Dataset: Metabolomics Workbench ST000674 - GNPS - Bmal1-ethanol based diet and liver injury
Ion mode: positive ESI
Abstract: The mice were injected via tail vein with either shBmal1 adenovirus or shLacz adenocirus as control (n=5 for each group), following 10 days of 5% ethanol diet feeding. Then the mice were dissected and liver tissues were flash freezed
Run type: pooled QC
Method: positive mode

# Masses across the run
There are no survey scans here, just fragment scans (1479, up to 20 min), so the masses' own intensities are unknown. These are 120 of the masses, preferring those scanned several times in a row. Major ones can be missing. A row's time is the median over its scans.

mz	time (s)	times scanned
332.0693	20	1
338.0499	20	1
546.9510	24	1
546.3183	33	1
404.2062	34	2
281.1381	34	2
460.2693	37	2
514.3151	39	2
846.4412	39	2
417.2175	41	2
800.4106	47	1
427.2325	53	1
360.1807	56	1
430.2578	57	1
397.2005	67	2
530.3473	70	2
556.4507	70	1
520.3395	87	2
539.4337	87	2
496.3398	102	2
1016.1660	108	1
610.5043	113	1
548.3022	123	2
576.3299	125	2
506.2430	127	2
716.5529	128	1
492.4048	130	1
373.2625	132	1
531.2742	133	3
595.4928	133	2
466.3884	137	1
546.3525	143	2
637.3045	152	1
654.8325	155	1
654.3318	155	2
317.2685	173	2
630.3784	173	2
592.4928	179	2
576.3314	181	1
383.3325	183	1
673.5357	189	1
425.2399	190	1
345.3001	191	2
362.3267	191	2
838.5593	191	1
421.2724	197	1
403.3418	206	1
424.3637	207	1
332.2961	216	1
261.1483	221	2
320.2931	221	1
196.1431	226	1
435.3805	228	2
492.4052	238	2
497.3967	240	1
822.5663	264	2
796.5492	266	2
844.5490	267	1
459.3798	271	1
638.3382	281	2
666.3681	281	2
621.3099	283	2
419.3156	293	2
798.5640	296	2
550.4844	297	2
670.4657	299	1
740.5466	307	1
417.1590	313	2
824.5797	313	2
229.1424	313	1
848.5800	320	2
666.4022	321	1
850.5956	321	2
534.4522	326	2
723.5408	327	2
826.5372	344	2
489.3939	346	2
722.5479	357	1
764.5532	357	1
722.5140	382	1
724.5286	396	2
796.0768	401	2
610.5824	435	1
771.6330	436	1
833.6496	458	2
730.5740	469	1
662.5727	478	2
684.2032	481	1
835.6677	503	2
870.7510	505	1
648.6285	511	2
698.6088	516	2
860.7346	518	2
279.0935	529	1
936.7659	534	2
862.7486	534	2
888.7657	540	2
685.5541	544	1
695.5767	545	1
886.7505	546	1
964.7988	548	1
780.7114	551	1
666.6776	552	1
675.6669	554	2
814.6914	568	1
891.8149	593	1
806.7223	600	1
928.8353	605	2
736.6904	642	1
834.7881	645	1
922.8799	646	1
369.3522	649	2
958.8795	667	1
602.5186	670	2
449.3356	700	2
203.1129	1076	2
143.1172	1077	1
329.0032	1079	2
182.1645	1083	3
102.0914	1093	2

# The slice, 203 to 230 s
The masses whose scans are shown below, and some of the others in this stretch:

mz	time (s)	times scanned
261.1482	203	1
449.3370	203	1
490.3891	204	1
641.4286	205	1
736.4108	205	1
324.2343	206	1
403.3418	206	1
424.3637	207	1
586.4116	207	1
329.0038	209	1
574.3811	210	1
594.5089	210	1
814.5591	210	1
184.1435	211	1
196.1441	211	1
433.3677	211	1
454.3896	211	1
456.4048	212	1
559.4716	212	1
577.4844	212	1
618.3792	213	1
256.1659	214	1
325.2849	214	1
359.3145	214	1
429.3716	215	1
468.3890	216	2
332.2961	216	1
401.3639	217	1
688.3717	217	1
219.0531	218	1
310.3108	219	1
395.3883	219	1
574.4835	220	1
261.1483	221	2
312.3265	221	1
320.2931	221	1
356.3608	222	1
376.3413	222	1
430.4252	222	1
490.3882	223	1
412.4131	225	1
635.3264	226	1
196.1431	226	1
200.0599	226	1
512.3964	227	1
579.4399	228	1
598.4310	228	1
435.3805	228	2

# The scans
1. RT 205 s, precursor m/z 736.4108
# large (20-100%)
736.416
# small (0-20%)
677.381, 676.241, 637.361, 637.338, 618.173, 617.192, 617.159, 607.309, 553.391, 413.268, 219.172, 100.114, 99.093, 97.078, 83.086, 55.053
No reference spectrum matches. No formula scored well. Low-mass fragments fit 99.093 C5H11N2+, 83.086 C6H11+, 55.053 C4H7+.

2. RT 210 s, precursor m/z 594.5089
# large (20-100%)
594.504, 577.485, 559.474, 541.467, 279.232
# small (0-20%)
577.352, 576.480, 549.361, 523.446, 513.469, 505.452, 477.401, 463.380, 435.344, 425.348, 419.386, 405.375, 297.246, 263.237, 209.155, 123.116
Ion C36H68NO5+, likely [M+NH4]+ of C36H64O5; structure open. (p = 0.85).
Peak formulas, by exact mass: 594.504: C36H68NO5+ (precursor); 577.485: C36H65O5+ (NH3 lost); 559.474: C36H63O4+ (H2O + NH3 lost); 513.469: C35H61O2+; 405.375: C27H49O2+; 279.232: C18H31O2+

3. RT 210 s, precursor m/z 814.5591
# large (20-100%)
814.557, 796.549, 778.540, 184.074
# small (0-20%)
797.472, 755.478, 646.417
Ion formula probably C44H81NO10P+. (p = 0.83). Class: Glycerophospholipids.
Peak formulas, by exact mass: 814.557: C44H81NO10P+ (precursor); 796.549: C44H79NO9P+ (H2O lost); 778.540: C44H77NO8P+ (2 H2O lost); 184.074: C5H15NO4P+

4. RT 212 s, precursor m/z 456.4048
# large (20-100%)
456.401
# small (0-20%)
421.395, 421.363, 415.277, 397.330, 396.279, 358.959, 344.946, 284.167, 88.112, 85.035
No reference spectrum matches. No formula scored well. Losses from the precursor: C3H9N to 397.330. Low-mass fragments fit 88.112 C5H14N+.

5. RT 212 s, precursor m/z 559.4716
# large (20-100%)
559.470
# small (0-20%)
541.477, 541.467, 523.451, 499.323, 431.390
Elutes with scan 2, and together they fit one molecule, C36H64O5, as [M+NH4]+ there and [M+H-H2O]+ here. The ion is then C36H63O4+.
Peak formulas, by exact mass: 559.470: C36H63O4+ (precursor); 541.467: C36H61O3+ (H2O lost); 523.451: C36H59O2+ (2 H2O lost); 431.390: C29H51O2+

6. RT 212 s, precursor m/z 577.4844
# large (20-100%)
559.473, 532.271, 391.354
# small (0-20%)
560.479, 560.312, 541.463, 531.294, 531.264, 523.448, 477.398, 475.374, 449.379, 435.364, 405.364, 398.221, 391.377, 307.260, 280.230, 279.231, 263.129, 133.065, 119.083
Comes out with scan 2, and together they fit one molecule, C36H64O5, as [M+NH4]+ there and [M+H]+ here. That would make the ion C36H65O5+.
Peak formulas, by exact mass: 559.473: C36H63O4+ (H2O lost); 541.463: C36H61O3+ (2 H2O lost); 477.398: C30H53O4+; 279.231: C18H31O2+; 263.129: C15H19O4+; 133.065: C9H9O+

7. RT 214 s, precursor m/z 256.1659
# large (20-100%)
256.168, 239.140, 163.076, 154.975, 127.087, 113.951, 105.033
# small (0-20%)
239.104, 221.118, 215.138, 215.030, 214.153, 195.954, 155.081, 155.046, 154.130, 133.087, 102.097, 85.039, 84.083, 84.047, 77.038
Formula C12H21N3O3 ([M+H]+), rings plus double bonds: 4. No structure assigned.
Peak formulas, by exact mass: 256.168: C12H22N3O3+ (precursor); 239.140: C12H19N2O3+ (NH3 lost); 163.076: C10H11O2+; 155.081: C7H11N2O2+; 155.046: C6H7N2O3+; 127.087: C6H11N2O+; 105.033: C7H5O+; 85.039: C3H5N2O+; 77.038: C6H5+

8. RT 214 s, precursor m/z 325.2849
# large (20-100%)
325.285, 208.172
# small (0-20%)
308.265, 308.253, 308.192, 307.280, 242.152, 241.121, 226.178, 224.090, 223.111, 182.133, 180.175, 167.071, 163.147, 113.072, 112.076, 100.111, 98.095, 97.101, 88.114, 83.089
Ion formula probably C19H37N2O2+.

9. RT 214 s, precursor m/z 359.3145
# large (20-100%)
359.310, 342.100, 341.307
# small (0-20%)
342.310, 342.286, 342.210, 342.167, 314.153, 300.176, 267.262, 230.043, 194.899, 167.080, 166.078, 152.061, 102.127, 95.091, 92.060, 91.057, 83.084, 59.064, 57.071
Ion formula probably C21H43O4+. This scan alone may not settle the call.

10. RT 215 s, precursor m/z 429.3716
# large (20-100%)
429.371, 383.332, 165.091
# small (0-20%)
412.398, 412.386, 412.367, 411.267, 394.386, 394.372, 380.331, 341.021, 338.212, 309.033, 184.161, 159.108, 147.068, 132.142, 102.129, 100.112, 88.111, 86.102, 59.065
Ion formula probably C29H49O2+. This scan alone may not settle the call.

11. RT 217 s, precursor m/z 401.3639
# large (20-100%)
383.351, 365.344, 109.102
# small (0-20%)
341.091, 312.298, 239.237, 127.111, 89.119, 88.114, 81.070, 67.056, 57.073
Ion C24H49O4+, likely [M+H]+ of C24H48O4; structure open. (p = 1.00). Class: Fatty Acyls.
Peak formulas, by exact mass: 383.351: C24H47O3+ (H2O lost); 365.344: C24H45O2+ (2 H2O lost); 239.237: C16H31O+; 127.111: C8H15O+; 109.102: C8H13+; 81.070: C6H9+

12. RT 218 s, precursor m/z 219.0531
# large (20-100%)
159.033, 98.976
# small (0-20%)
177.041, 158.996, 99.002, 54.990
Reads as metal adduct ion. (p = 0.60)

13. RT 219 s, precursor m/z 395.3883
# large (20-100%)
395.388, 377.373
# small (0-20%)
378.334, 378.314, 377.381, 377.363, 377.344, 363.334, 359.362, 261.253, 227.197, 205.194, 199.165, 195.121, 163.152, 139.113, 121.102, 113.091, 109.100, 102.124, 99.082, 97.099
Ion formula probably C26H51O2+.

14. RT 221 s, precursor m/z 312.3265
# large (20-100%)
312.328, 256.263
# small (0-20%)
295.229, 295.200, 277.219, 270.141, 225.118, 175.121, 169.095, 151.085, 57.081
Ion C20H42NO+, likely [M+H]+ of C20H41NO; structure open. (p = 0.93).
Peak formulas, by exact mass: 312.328: C20H42NO+ (precursor); 256.263: C16H34NO+ (C4H8 lost)
Chance of each structure for C20H41NO [M+H]+: CCCCCCCCCCCCCCC(=O)N(C)CCCC (in silico) (0.05); amylamine-C15:0, CCCCCCCCCCCCCCC(=O)NCCCCC (0.04); Palmitamide, N-isobutyl-, CCCCCCCCCCCCCCCC(=O)NCC(C)C (0.03); something else (0.88)

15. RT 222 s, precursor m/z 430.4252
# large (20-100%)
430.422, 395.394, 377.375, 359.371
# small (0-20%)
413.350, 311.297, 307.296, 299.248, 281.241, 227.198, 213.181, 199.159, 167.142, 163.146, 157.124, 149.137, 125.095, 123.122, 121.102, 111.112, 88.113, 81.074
Composition C26H56NO3+; not identified further. This scan alone may not settle the call.

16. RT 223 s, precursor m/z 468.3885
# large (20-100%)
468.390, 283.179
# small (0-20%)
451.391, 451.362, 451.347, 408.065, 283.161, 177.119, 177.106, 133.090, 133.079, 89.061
Composition C24H54NO7+; not identified further. This scan alone may not settle the call.

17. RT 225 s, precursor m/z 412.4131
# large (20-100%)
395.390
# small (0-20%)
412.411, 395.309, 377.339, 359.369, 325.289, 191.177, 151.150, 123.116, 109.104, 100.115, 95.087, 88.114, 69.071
Ion C26H54NO2+, likely [M+NH4]+ of C26H50O2; structure open. (p = 0.80). Class: Fatty Acyls.
Peak formulas, by exact mass: 412.411: C26H54NO2+ (precursor); 395.390: C26H51O2+ (NH3 lost); 151.150: C11H19+

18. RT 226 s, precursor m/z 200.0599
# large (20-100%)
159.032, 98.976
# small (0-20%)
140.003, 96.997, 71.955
Reads as calcium adduct ion (CaC7H14NO3+). (p = 0.58)

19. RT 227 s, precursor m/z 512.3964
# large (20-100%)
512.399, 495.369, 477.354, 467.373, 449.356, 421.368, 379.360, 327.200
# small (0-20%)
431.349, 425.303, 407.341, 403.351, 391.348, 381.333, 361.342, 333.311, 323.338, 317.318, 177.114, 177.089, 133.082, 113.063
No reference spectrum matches. No formula scored well. Losses from the precursor: NH3 to 495.369, CH3NO to 467.373.

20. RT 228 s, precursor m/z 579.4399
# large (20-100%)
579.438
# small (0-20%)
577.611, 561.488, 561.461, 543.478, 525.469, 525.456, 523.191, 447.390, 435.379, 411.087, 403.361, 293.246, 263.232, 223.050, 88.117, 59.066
Composition C36H60NaO4+; not identified further. This ion alone may not settle the call.

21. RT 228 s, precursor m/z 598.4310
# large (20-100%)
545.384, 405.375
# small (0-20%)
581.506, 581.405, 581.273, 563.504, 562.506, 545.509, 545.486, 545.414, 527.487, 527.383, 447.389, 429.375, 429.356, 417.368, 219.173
Ion C33H60NO8+, likely [M+NH4]+ of C33H56O8; structure open. (p = 0.93).
Peak formulas, by exact mass: 581.405: C33H57O8+ (NH3 lost); 545.384: C33H53O6+ (2 H2O + NH3 lost); 405.375: C27H49O2+
Chance of each structure for C33H56O8 [M+NH4]+: CCCCCCCCCCCCCCCCCCCCCc1cc(O)cc(OC2OC(C(=O)O)C(O)C(O)C2O)c1 (in silico) (0.21); something else (0.79)

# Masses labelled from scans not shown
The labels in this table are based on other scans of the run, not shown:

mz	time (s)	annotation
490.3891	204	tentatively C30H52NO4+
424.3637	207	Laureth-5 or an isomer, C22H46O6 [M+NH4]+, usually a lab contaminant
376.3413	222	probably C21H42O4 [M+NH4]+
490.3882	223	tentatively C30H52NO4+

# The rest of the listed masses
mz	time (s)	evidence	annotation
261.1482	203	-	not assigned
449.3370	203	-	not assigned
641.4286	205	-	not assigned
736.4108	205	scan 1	not assigned
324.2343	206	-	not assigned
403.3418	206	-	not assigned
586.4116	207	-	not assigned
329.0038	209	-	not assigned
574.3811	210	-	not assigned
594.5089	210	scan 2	probably C36H64O5 [M+NH4]+
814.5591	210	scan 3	tentatively C44H81NO10P+
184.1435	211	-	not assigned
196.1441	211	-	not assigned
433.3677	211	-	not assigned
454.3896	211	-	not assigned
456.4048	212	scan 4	not assigned
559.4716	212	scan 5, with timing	probably [M+H-H2O]+ of the molecule that gives 594.5089 (C36H64O5)
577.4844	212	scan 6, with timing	probably [M+H]+ of the molecule that gives 594.5089 (C36H64O5)
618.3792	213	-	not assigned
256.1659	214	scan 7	probably C12H21N3O3 [M+H]+
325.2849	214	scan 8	tentatively C19H37N2O2+
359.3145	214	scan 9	tentatively C21H43O4+
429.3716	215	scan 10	tentatively C29H49O2+
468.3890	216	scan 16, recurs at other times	probably C24H54NO7+ (perhaps background, or a peak's tail)
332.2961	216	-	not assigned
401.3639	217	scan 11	probably C24H48O4 [M+H]+
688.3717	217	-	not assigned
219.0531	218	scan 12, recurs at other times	probably a metal adduct ion (perhaps background, or a peak's tail)
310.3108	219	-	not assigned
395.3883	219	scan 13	tentatively C26H51O2+
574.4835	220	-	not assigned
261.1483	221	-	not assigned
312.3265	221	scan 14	probably C20H41NO [M+H]+
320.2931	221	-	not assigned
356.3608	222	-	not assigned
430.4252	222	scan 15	probably C26H56NO3+
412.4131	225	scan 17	probably C26H50O2 [M+NH4]+
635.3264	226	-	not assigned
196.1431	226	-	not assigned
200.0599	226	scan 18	probably a calcium adduct ion
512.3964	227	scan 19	not assigned
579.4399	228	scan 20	probably C36H60NaO4+
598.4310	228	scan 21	probably C33H56O8 [M+NH4]+
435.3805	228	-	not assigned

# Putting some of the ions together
- At 210 s, 3 masses probably come from one molecule, C36H64O5: 594.5089 [M+NH4]+, 577.4844 [M+H]+ and 559.4716 [M+H-H2O]+.